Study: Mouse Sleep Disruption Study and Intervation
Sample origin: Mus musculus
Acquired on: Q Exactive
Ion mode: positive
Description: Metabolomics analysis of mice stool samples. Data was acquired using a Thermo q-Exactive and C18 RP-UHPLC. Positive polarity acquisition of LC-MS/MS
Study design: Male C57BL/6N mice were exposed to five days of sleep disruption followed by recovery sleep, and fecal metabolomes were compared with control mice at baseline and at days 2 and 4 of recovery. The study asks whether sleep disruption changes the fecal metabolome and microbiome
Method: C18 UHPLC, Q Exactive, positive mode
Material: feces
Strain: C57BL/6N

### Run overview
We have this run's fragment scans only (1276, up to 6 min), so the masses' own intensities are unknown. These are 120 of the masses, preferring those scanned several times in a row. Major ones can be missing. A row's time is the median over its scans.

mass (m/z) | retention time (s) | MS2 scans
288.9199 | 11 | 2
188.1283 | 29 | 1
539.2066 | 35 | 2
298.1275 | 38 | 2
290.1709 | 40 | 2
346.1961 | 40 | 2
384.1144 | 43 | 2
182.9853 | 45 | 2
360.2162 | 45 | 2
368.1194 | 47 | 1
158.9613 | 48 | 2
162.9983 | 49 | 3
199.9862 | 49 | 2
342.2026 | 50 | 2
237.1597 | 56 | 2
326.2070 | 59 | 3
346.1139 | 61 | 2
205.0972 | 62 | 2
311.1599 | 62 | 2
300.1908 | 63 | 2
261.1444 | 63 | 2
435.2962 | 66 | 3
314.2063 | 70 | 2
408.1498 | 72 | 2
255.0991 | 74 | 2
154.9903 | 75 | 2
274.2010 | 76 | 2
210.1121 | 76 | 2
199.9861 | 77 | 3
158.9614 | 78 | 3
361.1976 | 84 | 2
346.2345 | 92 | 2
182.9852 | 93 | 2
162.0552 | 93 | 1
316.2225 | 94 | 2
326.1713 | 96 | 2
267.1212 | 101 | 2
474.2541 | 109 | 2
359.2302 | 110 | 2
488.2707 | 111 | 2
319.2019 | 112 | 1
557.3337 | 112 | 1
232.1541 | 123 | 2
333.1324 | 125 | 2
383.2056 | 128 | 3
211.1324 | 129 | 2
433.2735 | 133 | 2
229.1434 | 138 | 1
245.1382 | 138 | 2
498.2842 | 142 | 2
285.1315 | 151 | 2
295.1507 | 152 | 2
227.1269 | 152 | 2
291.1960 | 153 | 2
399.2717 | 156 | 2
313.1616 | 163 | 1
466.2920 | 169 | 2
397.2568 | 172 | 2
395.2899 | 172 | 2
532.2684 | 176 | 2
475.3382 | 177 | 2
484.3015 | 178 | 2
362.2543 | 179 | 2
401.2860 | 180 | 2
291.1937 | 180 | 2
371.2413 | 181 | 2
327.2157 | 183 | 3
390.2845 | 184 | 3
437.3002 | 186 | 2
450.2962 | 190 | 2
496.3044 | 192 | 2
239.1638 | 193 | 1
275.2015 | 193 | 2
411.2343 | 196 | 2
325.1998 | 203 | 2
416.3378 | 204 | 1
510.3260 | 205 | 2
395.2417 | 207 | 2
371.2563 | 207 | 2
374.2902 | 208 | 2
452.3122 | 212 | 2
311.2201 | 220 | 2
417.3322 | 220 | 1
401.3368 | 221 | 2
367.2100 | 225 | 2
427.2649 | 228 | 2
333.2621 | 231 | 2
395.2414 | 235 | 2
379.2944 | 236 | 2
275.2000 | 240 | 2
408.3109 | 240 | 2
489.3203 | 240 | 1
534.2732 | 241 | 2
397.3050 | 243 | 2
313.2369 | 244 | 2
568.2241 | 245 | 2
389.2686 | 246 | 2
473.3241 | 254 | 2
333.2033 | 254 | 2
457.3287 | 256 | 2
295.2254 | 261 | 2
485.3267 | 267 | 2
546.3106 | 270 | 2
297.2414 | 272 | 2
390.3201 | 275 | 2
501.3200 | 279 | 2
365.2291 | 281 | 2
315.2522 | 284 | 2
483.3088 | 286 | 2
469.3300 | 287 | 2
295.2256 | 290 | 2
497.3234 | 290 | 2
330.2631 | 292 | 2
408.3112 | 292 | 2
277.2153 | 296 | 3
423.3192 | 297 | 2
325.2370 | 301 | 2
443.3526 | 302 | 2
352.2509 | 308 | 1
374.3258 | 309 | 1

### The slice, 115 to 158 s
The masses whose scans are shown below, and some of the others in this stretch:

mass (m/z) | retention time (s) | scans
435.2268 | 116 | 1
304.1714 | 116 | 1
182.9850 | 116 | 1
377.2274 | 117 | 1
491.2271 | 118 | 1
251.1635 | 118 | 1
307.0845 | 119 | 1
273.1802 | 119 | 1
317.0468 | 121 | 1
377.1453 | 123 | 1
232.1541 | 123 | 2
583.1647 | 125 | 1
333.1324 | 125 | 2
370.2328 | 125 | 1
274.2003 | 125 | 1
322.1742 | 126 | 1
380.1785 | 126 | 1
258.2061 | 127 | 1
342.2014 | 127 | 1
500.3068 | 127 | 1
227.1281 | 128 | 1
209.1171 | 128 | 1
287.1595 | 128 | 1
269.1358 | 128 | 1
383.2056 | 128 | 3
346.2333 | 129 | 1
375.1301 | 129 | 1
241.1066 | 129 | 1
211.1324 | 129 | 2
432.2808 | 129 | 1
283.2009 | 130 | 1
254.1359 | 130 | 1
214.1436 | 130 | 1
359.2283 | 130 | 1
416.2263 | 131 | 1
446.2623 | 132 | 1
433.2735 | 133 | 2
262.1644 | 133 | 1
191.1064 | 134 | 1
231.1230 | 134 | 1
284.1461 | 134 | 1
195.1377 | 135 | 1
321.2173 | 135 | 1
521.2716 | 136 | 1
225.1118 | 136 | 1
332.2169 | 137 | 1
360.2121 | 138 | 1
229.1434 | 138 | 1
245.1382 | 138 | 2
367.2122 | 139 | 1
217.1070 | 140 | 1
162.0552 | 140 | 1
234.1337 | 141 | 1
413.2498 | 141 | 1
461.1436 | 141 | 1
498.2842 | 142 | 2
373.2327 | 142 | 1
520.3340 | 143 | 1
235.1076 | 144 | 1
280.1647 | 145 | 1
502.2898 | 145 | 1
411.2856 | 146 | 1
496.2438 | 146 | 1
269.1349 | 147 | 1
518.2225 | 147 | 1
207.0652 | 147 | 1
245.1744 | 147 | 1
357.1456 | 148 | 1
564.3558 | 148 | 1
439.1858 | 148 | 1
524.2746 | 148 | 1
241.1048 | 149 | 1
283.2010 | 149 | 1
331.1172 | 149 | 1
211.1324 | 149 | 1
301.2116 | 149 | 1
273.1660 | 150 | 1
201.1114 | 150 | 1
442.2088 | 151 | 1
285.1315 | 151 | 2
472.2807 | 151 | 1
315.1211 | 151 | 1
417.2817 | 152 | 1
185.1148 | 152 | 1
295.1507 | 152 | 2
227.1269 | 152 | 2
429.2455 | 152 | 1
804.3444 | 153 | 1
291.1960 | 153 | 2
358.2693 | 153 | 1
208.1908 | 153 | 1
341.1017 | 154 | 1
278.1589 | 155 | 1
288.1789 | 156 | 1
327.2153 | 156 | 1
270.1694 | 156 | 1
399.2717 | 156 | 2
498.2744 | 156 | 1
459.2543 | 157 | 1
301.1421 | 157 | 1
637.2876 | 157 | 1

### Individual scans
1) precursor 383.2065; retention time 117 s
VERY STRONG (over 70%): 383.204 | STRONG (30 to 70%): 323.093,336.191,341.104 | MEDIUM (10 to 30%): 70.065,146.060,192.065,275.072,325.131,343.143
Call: By mass alone: 70.065 C4H8N+. Often a marker: 70.065 (proline immonium); isomers are possible.

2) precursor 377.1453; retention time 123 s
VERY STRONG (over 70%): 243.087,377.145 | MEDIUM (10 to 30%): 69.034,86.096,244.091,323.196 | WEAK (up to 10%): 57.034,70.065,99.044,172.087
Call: C17H20N4O6, [M+H]+: Riboflavin or an isomer (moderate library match). Cc1cc2nc3c(=O)[nH]c(=O)nc-3n(CC(O)C(O)C(O)CO)c2cc1C. (Pteridines and derivatives).
Peaks: m/z 377.145 C17H21N4O6+ (precursor) | m/z 172.087 C10H10N3+ | m/z 99.044 C5H7O2+ | m/z 69.034 C4H5O+ | m/z 57.034 C3H5O+

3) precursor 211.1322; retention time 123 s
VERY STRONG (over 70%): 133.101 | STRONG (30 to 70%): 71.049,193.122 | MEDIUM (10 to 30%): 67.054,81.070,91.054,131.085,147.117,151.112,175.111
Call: The ion is C12H19O3+.
Peaks: m/z 193.122 C12H17O2+ loss of H2O | m/z 175.111 C12H15O+ loss of 2 H2O | m/z 151.112 C10H15O+ loss of C2H4O2 | m/z 147.117 C11H15+ loss of CH2O2 + H2O | m/z 133.101 C10H13+ loss of C2H6O3 | m/z 131.085 C10H11+ | m/z 91.054 C7H7+ | m/z 81.070 C6H9+ | m/z 71.049 C4H7O+ | m/z 67.054 C5H7+

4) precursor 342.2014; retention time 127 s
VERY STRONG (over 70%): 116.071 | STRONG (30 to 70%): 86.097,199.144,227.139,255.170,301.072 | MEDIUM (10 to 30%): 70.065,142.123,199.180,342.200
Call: C16H28N3O5+; most likely C16H27N3O5 as [M+H]+. No structure assigned.
Peaks: m/z 342.200 C16H28N3O5+ (precursor) | m/z 255.170 C13H23N2O3+ loss of C3H5NO2 | m/z 227.139 C11H19N2O3+ | m/z 199.180 C11H23N2O+ | m/z 199.144 C10H19N2O2+ | m/z 142.123 C8H16NO+ | m/z 116.071 C5H10NO2+ | m/z 86.097 C5H12N+ | m/z 70.065 C4H8N+

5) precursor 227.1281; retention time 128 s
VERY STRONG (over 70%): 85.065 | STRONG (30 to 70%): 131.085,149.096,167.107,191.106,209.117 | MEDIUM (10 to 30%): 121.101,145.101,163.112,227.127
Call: [M+H]+ of C12H18O4. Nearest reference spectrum 12-hydroxyjasmonic acid, O=C(O)CC1CCC(=O)C1CC=CCCO; the fit is partial, so an isomer is as likely.
Peaks: m/z 227.127 C12H19O4+ (precursor) | m/z 209.117 C12H17O3+ loss of H2O | m/z 191.106 C12H15O2+ loss of 2 H2O | m/z 167.107 C10H15O2+ loss of C2H4O2 | m/z 163.112 C11H15O+ loss of CH2O2 + H2O | m/z 149.096 C10H13O+ loss of C2H6O3 | m/z 145.101 C11H13+ | m/z 131.085 C10H11+ | m/z 85.065 C5H9O+

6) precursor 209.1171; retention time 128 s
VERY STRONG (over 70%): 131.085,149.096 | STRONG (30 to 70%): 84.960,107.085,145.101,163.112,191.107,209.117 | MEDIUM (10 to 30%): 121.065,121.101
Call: Elutes with scan 5, and together they fit one molecule, C12H18O4, as [M+H]+ there and [M+H-H2O]+ here. So this ion is probably C12H17O3+.
Peaks: m/z 209.117 C12H17O3+ (precursor) | m/z 191.107 C12H15O2+ loss of H2O | m/z 163.112 C11H15O+ loss of CH2O2 | m/z 149.096 C10H13O+ loss of C2H4O2 | m/z 145.101 C11H13+ loss of CH2O2 + H2O | m/z 131.085 C10H11+ loss of C2H6O3 | m/z 121.065 C8H9O+ loss of C4H8O2 | m/z 107.085 C8H11+
Candidates, with the chance of each: 12-hydroxyjasmonic acid, O=C(O)CC1CCC(=O)C1CC=CCCO as [M+H-H2O]+: 0.08 | 4'-hydroxyjasmonic acid, CC(O)C=CCC1C(=O)CCC1CC(=O)O as [M+H-H2O]+: 0.04 | 2-[4-oxo-5-[(Z)-pent-2-enyl]cyclopent-2-en-1-yl]acetic acid, CCC=CCC1C(=O)C=CC1CC(=O)O as [M+H]+: 0.04 | something else: 0.84

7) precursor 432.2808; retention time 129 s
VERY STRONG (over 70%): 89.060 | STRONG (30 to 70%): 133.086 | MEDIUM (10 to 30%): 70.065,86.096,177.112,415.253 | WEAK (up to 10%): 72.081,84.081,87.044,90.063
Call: The ion is C18H42NO10+. Class: Organooxygen compounds.
Peaks: m/z 415.253 C18H39O10+ loss of NH3 | m/z 177.112 C8H17O4+ | m/z 133.086 C6H13O3+ | m/z 89.060 C4H9O2+ | m/z 87.044 C4H7O2+

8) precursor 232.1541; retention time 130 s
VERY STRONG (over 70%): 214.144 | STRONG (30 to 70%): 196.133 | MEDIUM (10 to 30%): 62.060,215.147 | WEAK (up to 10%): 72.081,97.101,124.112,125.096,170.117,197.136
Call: The ion is C11H22NO4+.
Peaks: m/z 214.144 C11H20NO3+ loss of H2O | m/z 196.133 C11H18NO2+ loss of 2 H2O | m/z 170.117 C9H16NO2+ loss of C2H6O2 | m/z 125.096 C8H13O+ | m/z 124.112 C8H14N+ | m/z 97.101 C7H13+ | m/z 72.081 C4H10N+ | m/z 62.060 C2H8NO+

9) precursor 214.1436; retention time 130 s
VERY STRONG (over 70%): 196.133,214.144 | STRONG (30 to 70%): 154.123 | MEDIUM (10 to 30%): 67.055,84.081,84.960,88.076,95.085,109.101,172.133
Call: The ion is C11H20NO3+.
Peaks: m/z 214.144 C11H20NO3+ (precursor) | m/z 196.133 C11H18NO2+ loss of H2O | m/z 172.133 C9H18NO2+ loss of C2H2O | m/z 154.123 C9H16NO+ loss of C2H4O2 | m/z 109.101 C8H13+ | m/z 95.085 C7H11+ | m/z 88.076 C4H10NO+ | m/z 84.081 C5H10N+ | m/z 67.055 C5H7+

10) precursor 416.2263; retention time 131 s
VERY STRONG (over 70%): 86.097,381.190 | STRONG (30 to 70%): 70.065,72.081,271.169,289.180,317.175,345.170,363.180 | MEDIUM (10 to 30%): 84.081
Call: The ion is C20H34NO8+.
Peaks: m/z 381.190 C20H29O7+ loss of H2O + NH3 | m/z 363.180 C20H27O6+ loss of 2 H2O + NH3 | m/z 345.170 C20H25O5+ | m/z 317.175 C19H25O4+ | m/z 289.180 C18H25O3+ | m/z 271.169 C18H23O2+

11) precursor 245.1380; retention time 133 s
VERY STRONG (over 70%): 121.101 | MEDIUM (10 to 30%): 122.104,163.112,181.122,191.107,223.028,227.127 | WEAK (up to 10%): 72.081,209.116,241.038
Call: C12H21O5+; most likely C12H20O5 as [M+H]+. No structure assigned.
Peaks: m/z 227.127 C12H19O4+ loss of H2O | m/z 209.116 C12H17O3+ loss of 2 H2O | m/z 191.107 C12H15O2+ loss of 3 H2O | m/z 181.122 C11H17O2+ loss of CH2O2 + H2O | m/z 163.112 C11H15O+

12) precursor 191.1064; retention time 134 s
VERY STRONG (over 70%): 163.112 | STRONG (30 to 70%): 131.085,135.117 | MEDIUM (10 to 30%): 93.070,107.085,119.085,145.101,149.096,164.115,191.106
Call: The ion is C12H15O2+.
Peaks: m/z 191.106 C12H15O2+ (precursor) | m/z 163.112 C11H15O+ loss of CO | m/z 149.096 C10H13O+ loss of C2H2O | m/z 145.101 C11H13+ loss of CH2O2 | m/z 135.117 C10H15+ loss of C2O2 | m/z 131.085 C10H11+ loss of C2H4O2 | m/z 119.085 C9H11+ loss of C3H4O2 | m/z 107.085 C8H11+ loss of C4H4O2 | m/z 93.070 C7H9+ loss of C5H6O2

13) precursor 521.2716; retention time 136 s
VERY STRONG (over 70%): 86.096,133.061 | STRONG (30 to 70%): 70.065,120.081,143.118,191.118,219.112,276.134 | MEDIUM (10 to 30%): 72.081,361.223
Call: C24H37N6O7+; most likely C24H36N6O7 as [M+H]+. No structure assigned. Class: Polypeptides.
Peaks: m/z 276.134 C14H18N3O3+ | m/z 219.112 C12H15N2O2+ | m/z 191.118 C11H15N2O+ | m/z 143.118 C7H15N2O+ | m/z 133.061 C4H9N2O3+ | m/z 120.081 C8H10N+ | m/z 86.096 C5H12N+ | m/z 72.081 C4H10N+ | m/z 70.065 C4H8N+
Candidates for C24H36N6O7 [M+H]+, with the chance of each: CCC(C)C(NC(=O)CNC(=O)C(Cc1ccccc1)NC(=O)C(C)N)C(=O)NC(CC(N)=O)C(=O)O: 0.45 | something else: 0.55

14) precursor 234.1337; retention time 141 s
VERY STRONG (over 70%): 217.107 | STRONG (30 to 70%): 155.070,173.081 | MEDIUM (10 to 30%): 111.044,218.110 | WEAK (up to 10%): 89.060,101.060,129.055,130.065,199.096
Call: The ion is C10H20NO5+.
Peaks: m/z 217.107 C10H17O5+ loss of NH3 | m/z 199.096 C10H15O4+ loss of H2O + NH3 | m/z 173.081 C8H13O4+ loss of C2H7NO | m/z 155.070 C8H11O3+ | m/z 129.055 C6H9O3+ | m/z 111.044 C6H7O2+ | m/z 101.060 C5H9O2+ | m/z 89.060 C4H9O2+

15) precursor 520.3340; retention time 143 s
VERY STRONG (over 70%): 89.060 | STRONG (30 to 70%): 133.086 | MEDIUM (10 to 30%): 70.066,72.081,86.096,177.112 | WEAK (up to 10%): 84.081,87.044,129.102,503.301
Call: The ion is C22H50NO12+.
Peaks: m/z 177.112 C8H17O4+ | m/z 133.086 C6H13O3+ | m/z 89.060 C4H9O2+ | m/z 87.044 C4H7O2+

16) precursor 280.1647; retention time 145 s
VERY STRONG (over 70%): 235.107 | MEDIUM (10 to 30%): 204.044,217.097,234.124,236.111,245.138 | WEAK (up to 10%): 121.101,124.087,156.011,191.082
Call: Tentative composition C14H22N3O3+.
Peaks: m/z 235.107 C12H15N2O3+ loss of C2H7N | m/z 234.124 C12H16N3O2+ loss of C2H6O | m/z 217.097 C12H13N2O2+ | m/z 191.082 C10H11N2O2+ loss of C4H11NO | m/z 124.087 C6H10N3+

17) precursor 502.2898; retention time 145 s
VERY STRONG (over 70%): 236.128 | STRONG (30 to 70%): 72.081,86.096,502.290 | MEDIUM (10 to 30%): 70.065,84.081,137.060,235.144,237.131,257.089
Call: C27H40N3O6+; most likely C27H39N3O6 as [M+H]+. No structure assigned. Class: Phenols.
Peaks: m/z 502.290 C27H40N3O6+ (precursor) | m/z 236.128 C13H18NO3+ | m/z 235.144 C13H19N2O2+ | m/z 137.060 C8H9O2+ | m/z 86.096 C5H12N+ | m/z 84.081 C5H10N+ | m/z 72.081 C4H10N+ | m/z 70.065 C4H8N+
Candidates for C27H39N3O6 [M+H]+, with the chance of each: COc1cc(CCC(=O)NCCCCNCCCNC(=O)CCc2ccc(O)c(OC)c2)ccc1O (in silico): 0.07 | COc1cc(CCC(=O)NCCCN(CCCCN)C(=O)CCc2ccc(O)c(OC)c2)ccc1O (in silico): 0.03 | something else: 0.90

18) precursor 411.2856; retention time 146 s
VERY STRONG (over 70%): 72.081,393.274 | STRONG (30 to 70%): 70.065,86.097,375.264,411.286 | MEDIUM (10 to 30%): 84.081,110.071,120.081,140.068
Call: Tentative composition C22H39N2O5+.
Peaks: m/z 411.286 C22H39N2O5+ (precursor) | m/z 393.274 C22H37N2O4+ loss of H2O | m/z 375.264 C22H35N2O3+ loss of 2 H2O | m/z 120.081 C8H10N+ | m/z 86.097 C5H12N+ | m/z 84.081 C5H10N+ | m/z 72.081 C4H10N+ | m/z 70.065 C4H8N+

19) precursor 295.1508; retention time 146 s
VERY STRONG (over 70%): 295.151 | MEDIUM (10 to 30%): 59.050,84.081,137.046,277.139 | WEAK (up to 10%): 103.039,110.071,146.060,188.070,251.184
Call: Neutral losses: H2O to 277.139. By mass alone: 103.039 C4H7O3+, 84.081 C5H10N+, 59.050 C3H7O+. Often a marker: 84.081 (lysine or pipecolate immonium); isomers are possible.

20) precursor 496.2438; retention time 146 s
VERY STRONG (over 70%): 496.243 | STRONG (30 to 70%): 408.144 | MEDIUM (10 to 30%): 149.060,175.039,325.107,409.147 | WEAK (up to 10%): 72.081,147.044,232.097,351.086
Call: C27H34N3O6+; most likely C27H33N3O6 as [M+H]+. No structure assigned.
Peaks: m/z 496.243 C27H34N3O6+ (precursor) | m/z 408.144 C23H22NO6+ loss of C4H12N2 | m/z 351.086 C20H15O6+ | m/z 325.107 C19H17O5+ | m/z 232.097 C13H14NO3+ | m/z 175.039 C10H7O3+ | m/z 149.060 C9H9O2+ | m/z 147.044 C9H7O2+ | m/z 72.081 C4H10N+
Candidates for C27H33N3O6 [M+H]+, with the chance of each: COc1ccc2cc1Oc1cc(cc(OC)c1O)C=CC(=O)NCCCCNCCCNC(=O)C=C2: 0.07 | COc1cc2ccc1Oc1cc(cc(OC)c1O)C=CC(=O)NCCCCNCCCNC(=O)C=C2 (in silico): 0.05 | COc1c2ccc(c1OC)Oc1cc(ccc1O)C=CC(=O)NCCCNCCCCNC(=O)C=C2: 0.04 | something else: 0.84

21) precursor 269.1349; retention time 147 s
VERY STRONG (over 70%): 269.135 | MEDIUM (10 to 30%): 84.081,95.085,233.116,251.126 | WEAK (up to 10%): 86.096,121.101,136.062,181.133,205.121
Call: Neutral losses: H2O to 251.126. By mass alone: 95.085 C7H11+, 86.096 C5H12N+, 84.081 C5H10N+. Often a marker: 86.096 (leucine or isoleucine immonium), 84.081 (lysine or pipecolate immonium); isomers are possible.

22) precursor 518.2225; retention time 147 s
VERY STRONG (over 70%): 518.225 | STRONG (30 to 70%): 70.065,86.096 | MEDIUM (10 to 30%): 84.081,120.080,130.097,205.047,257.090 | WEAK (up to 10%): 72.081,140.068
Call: Appears at about the same time as scan 20, and together they fit one molecule, C27H33N3O6, as [M+H]+ there and [M+Na]+ here. Going by this scan only: Tentative composition C22H33N5NaO8+. Another ion of the same compound would help confirm this.
Peaks: m/z 518.225 C22H33N5NaO8+ (precursor) | m/z 130.097 C5H12N3O+ | m/z 120.080 C8H10N+ | m/z 86.096 C5H12N+ | m/z 84.081 C5H10N+ | m/z 72.081 C4H10N+ | m/z 70.065 C4H8N+

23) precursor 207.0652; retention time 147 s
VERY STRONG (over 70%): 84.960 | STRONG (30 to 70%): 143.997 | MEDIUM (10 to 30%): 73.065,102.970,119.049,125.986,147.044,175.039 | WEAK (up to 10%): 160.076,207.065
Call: Probably not a sample metabolite as such: calcium adduct ion, CaC5H15N2O4+.

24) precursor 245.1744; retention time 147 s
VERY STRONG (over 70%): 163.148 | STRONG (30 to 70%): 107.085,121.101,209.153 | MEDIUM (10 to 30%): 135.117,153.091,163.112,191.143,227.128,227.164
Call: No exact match. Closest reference: 3-hydroxylauric acid, CCCCCCCCCC(O)CC(=O)O ([M+H]+ 217.1798), shifted by +27.9949 (+CO). (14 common, 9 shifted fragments) That gives C13H24O4 ([M+H]+). The link is tentative.
Peaks: m/z 227.164 C13H23O3+ loss of H2O | m/z 209.153 C13H21O2+ loss of 2 H2O | m/z 191.143 C13H19O+ loss of 3 H2O | m/z 163.148 C12H19+ | m/z 163.112 C11H15O+ | m/z 135.117 C10H15+ | m/z 107.085 C8H11+

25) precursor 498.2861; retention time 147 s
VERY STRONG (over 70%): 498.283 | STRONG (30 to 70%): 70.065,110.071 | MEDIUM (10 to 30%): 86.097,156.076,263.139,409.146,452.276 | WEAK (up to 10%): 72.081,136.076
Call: By mass alone: 86.097 C5H12N+, 72.081 C4H10N+, 70.065 C4H8N+. Often a marker: 86.097 (leucine or isoleucine immonium), 70.065 (proline immonium); isomers are possible.

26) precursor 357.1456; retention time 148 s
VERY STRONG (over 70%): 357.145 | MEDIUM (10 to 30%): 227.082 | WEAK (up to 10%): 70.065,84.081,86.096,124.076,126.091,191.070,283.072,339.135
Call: Neutral losses: H2O to 339.135. Formula candidates: C19H21N2O5+, score 0.58; C19H22ClN4O+, score 0.16. Top candidate: [M+H]+ of C19H20N2O5. Under C19H21N2O5+: assigned ions: 339.135 C19H19N2O4+, 283.072 C15H11N2O4+, 227.082 C13H11N2O2+, 191.070 C11H11O3+, 126.091 C7H12NO+, 124.076 C7H10NO+, 86.096 C5H12N+, 84.081 C5H10N+, 70.065 C4H8N+.

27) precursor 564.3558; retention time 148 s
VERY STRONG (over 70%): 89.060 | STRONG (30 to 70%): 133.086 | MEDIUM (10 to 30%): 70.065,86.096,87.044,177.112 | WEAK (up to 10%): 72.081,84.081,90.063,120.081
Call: Likely dodecaethylene glycol, OCCOCCOCCOCCOCCOCCOCCOCCOCCOCCOCCOCCO (C24H50O13, [M+NH4]+). Class: Organooxygen compounds.
Peaks: m/z 177.112 C8H17O4+ | m/z 133.086 C6H13O3+ | m/z 89.060 C4H9O2+ | m/z 87.044 C4H7O2+
Candidates for C24H50O13 [M+NH4]+, with the chance of each: dodecaethylene glycol, OCCOCCOCCOCCOCCOCCOCCOCCOCCOCCOCCOCCO: 0.75 | something else: 0.25

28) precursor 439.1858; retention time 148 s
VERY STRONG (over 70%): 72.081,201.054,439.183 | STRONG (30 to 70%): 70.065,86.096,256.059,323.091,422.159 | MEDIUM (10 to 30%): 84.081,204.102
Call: C24H27N2O6+; most likely C24H26N2O6 as [M+H]+. No structure assigned.
Peaks: m/z 439.183 C24H27N2O6+ (precursor) | m/z 422.159 C24H24NO6+ loss of NH3 | m/z 323.091 C19H15O5+ | m/z 256.059 C14H10NO4+ | m/z 204.102 C12H14NO2+ | m/z 201.054 C12H9O3+ | m/z 86.096 C5H12N+ | m/z 84.081 C5H10N+ | m/z 72.081 C4H10N+ | m/z 70.065 C4H8N+

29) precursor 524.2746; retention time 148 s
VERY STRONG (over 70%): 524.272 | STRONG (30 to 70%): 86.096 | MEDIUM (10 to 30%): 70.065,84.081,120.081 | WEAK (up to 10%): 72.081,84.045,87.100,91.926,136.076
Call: Elutes with scan 17, and together they fit one molecule, C27H39N3O6, as [M+H]+ there and [M+Na]+ here. That would make the ion C27H39N3NaO6+.
Peaks: m/z 524.272 C27H39N3NaO6+ (precursor) | m/z 136.076 C8H10NO+ | m/z 120.081 C8H10N+ | m/z 86.096 C5H12N+ | m/z 84.081 C5H10N+ | m/z 84.045 C4H6NO+ | m/z 72.081 C4H10N+ | m/z 70.065 C4H8N+

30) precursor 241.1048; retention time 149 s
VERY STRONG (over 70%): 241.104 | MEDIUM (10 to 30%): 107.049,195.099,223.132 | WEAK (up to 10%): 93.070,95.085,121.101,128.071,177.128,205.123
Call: Neutral losses: CH2O2 to 195.099.

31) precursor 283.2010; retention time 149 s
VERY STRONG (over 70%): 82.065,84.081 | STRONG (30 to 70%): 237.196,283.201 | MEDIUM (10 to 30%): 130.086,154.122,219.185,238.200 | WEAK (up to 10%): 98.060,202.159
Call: The ion is C15H27N2O3+. Class: Carboxylic acids and derivatives.
Peaks: m/z 283.201 C15H27N2O3+ (precursor) | m/z 237.196 C14H25N2O+ loss of CH2O2 | m/z 219.185 C14H23N2+ loss of CH2O2 + H2O | m/z 202.159 C14H20N+ | m/z 154.122 C9H16NO+ | m/z 130.086 C6H12NO2+ | m/z 98.060 C5H8NO+ | m/z 84.081 C5H10N+ | m/z 82.065 C5H8N+

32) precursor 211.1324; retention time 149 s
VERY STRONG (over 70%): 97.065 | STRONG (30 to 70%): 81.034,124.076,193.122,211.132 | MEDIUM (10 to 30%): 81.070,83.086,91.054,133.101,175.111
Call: C12H19O3+; most likely C12H18O3 as [M+H]+. No structure assigned.
Peaks: m/z 211.132 C12H19O3+ (precursor) | m/z 193.122 C12H17O2+ loss of H2O | m/z 175.111 C12H15O+ loss of 2 H2O | m/z 133.101 C10H13+ loss of C2H6O3 | m/z 97.065 C6H9O+ | m/z 91.054 C7H7+ | m/z 83.086 C6H11+ | m/z 81.070 C6H9+ | m/z 81.034 C5H5O+

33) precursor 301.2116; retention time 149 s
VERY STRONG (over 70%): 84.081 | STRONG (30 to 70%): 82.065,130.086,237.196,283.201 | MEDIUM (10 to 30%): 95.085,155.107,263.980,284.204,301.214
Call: C15H29N2O4+; most likely C15H28N2O4 as [M+H]+. No structure assigned.
Peaks: m/z 301.214 C15H29N2O4+ (precursor) | m/z 283.201 C15H27N2O3+ loss of H2O | m/z 237.196 C14H25N2O+ loss of CH2O2 + H2O | m/z 155.107 C9H15O2+ | m/z 130.086 C6H12NO2+ | m/z 95.085 C7H11+ | m/z 84.081 C5H10N+ | m/z 82.065 C5H8N+

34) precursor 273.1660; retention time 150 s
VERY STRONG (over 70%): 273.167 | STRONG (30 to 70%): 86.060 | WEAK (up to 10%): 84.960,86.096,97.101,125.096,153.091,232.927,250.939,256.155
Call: Likely inorganic or metal-containing ion. This scan alone may not settle the call.

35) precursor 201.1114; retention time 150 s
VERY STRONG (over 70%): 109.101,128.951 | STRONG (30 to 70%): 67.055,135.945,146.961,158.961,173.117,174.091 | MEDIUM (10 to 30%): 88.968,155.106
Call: The ion is C10H17O4+. Another ion of the same compound would help confirm this. Some main peaks are unassigned, so the spectrum may be mixed.

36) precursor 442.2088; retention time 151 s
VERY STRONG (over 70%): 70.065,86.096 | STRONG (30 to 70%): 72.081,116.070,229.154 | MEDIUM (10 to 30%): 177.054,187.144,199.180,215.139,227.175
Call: By mass alone: 116.070 C5H10NO2+, 86.096 C5H12N+, 72.081 C4H10N+, 70.065 C4H8N+. Often a marker: 86.096 (leucine or isoleucine immonium), 70.065 (proline immonium); isomers are possible.

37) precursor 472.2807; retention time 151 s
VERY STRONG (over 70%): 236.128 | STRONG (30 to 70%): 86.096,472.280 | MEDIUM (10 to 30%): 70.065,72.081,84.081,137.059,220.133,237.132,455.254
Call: Neutral losses: NH3 to 455.254. Formula candidates: C26H38N3O5+, score 0.56; C23H42N3O5S+, score 0.16. Top candidate: [M+H]+ of C26H37N3O5. Under C26H38N3O5+: fragments: 455.254 C26H35N2O5+, 236.128 C13H18NO3+, 220.133 C13H18NO2+, 137.059 C8H9O2+, 86.096 C5H12N+, 84.081 C5H10N+, 72.081 C4H10N+, 70.065 C4H8N+.

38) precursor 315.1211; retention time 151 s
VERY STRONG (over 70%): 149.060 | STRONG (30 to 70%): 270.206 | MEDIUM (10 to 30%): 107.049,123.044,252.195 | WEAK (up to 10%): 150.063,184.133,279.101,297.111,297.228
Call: C18H19O5+; most likely C18H18O5 as [M+H]+. No structure assigned.
Peaks: m/z 297.111 C18H17O4+ loss of H2O | m/z 279.101 C18H15O3+ loss of 2 H2O | m/z 149.060 C9H9O2+ | m/z 123.044 C7H7O2+ | m/z 107.049 C7H7O+
Candidates for C18H18O5 [M+H]+, with the chance of each: 5-Hydroxyenterolactone, O=C1OCC(Cc2cccc(O)c2)C1Cc1cc(O)cc(O)c1: 0.10 | 4-Hydroxyenterolactone, O=C1OCC(Cc2cccc(O)c2)C1Cc1ccc(O)c(O)c1: 0.06 | 4'-Hydroxyenterolactone, O=C1OCC(Cc2ccc(O)c(O)c2)C1Cc1cccc(O)c1: 0.04 | 6'-Hydroxyenterolactone, O=C1OCC(Cc2cc(O)ccc2O)C1Cc1cccc(O)c1: 0.03 | something else: 0.77

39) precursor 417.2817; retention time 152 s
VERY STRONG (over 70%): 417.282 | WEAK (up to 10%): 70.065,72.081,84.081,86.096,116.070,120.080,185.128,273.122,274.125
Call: By mass alone: 116.070 C5H10NO2+, 86.096 C5H12N+, 84.081 C5H10N+, 72.081 C4H10N+, 70.065 C4H8N+. Often a marker: 86.096 (leucine or isoleucine immonium), 84.081 (lysine or pipecolate immonium), 70.065 (proline immonium); isomers are possible.

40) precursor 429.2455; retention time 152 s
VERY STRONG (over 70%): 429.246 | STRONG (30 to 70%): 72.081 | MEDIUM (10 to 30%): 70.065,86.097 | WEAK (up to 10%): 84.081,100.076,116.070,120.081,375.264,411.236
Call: Neutral losses: H2O to 411.236. By mass alone: 120.081 C8H10N+, 116.070 C5H10NO2+, 86.097 C5H12N+, 84.081 C5H10N+, 72.081 C4H10N+, 70.065 C4H8N+. Often a marker: 86.097 (leucine or isoleucine immonium), 84.081 (lysine or pipecolate immonium), 70.065 (proline immonium); isomers are possible.

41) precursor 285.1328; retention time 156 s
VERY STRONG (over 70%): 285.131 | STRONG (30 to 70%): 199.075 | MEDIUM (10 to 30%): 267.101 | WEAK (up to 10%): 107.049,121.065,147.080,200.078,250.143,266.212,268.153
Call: Formula candidates: C15H17N4O2+, score 0.15.

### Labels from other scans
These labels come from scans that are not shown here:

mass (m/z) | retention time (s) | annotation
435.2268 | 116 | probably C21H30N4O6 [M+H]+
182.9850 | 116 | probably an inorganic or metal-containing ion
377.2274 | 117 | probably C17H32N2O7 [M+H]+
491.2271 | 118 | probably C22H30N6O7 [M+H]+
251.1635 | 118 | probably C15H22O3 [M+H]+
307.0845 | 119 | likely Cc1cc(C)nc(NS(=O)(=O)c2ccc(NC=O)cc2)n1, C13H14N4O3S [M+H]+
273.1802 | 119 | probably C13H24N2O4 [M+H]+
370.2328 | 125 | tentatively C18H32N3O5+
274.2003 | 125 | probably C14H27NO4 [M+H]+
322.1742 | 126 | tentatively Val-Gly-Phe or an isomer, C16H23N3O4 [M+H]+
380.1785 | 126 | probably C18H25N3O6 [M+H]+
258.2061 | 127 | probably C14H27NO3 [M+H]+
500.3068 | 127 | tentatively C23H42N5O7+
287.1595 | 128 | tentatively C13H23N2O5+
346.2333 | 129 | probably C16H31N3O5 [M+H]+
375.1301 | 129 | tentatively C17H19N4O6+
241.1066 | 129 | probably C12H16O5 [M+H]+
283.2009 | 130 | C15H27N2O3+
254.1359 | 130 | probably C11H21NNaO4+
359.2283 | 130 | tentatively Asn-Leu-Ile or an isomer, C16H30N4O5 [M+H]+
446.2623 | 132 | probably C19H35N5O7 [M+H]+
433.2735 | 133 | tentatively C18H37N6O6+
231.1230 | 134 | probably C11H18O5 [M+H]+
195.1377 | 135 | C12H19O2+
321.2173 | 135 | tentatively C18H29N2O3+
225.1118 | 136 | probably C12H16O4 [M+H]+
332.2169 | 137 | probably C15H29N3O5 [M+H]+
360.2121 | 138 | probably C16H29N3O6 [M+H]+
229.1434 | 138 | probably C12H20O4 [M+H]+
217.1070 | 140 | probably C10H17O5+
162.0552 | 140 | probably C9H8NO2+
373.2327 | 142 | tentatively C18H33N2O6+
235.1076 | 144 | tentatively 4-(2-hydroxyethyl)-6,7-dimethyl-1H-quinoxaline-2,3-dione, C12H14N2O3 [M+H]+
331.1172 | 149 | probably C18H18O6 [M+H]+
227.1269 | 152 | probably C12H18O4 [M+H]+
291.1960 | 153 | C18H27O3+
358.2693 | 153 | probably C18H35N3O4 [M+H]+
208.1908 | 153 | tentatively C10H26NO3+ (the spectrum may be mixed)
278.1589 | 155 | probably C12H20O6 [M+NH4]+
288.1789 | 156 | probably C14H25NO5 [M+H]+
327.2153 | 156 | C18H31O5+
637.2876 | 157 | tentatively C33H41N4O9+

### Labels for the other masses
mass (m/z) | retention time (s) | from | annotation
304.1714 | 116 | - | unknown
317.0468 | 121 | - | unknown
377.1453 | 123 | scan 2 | tentatively Riboflavin or an isomer, C17H20N4O6 [M+H]+
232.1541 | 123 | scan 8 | C11H22NO4+
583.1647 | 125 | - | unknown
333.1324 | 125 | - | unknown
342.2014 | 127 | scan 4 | probably C16H27N3O5 [M+H]+
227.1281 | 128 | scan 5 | tentatively 12-hydroxyjasmonic acid or an isomer, C12H18O4 [M+H]+
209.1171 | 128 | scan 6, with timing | probably [M+H-H2O]+ of the molecule that gives 227.1281 (tentatively 12-hydroxyjasmonic acid or an isomer)
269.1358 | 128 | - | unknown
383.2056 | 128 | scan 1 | unknown
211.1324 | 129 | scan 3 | C12H19O3+
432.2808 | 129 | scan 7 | C18H42NO10+
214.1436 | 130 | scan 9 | C11H20NO3+
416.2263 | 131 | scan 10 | C20H34NO8+
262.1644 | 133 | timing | probably [M+NH4]+ of the molecule that gives 245.1382 (C12H20O5)
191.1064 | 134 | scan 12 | C12H15O2+
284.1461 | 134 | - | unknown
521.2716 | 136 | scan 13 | probably C24H36N6O7 [M+H]+
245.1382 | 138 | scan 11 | probably C12H20O5 [M+H]+
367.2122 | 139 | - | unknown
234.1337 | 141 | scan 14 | C10H20NO5+
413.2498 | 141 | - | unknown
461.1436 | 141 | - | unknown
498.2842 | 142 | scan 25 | unknown
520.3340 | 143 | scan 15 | C22H50NO12+
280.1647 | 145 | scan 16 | tentatively C14H22N3O3+
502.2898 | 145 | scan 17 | probably C27H39N3O6 [M+H]+
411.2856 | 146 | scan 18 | tentatively C22H39N2O5+
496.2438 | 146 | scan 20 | probably C27H33N3O6 [M+H]+
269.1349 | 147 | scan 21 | unknown
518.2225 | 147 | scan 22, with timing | tentatively C22H33N5NaO8+, though it may just be [M+Na]+ of the molecule that gives 496.2438 (C27H33N3O6)
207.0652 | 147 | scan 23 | probably a calcium adduct ion
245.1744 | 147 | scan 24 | probably C13H24O4 [M+H]+
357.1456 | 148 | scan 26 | unknown
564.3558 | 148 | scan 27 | likely dodecaethylene glycol, C24H50O13 [M+NH4]+, usually a lab contaminant
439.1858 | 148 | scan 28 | probably C24H26N2O6 [M+H]+
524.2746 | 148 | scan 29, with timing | probably [M+Na]+ of the molecule that gives 502.2898 (C27H39N3O6)
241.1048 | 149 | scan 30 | unknown
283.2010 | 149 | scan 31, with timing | probably [M+H-H2O]+ of the molecule that gives 301.2116 (C15H28N2O4)
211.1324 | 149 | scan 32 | probably C12H18O3 [M+H]+
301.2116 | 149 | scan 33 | probably C15H28N2O4 [M+H]+
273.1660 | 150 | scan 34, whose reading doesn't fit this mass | unknown
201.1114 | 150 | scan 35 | probably C10H17O4+ (the spectrum may be mixed)
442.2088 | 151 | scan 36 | unknown
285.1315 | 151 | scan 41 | unknown
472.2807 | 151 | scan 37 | unknown
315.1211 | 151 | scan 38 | probably C18H18O5 [M+H]+
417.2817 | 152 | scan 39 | unknown
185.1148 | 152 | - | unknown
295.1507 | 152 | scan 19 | unknown
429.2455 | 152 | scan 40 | unknown
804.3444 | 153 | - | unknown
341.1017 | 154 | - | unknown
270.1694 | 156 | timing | probably [M+H-H2O]+ of the molecule that gives 288.1789 (C14H25NO5)
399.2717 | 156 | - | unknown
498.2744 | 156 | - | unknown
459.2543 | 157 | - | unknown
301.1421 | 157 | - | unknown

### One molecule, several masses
- At 128 s, 2 masses probably come from one molecule, tentatively 12-hydroxyjasmonic acid or an isomer (C12H18O4): 227.1281 [M+H]+ and 209.1171 [M+H-H2O]+.
- At 138 s, 2 masses probably come from one molecule, C12H20O5: 245.1382 [M+H]+ and 262.1644 [M+NH4]+.
- At 145 s, 2 masses probably come from one molecule, C27H39N3O6: 502.2898 [M+H]+ and 524.2746 [M+Na]+.
- At 149 s, 2 masses probably come from one molecule, C15H28N2O4: 301.2116 [M+H]+ and 283.2010 [M+H-H2O]+.
- At 156 s, 2 masses probably come from one molecule, C14H25NO5: 288.1789 [M+H]+ and 270.1694 [M+H-H2O]+.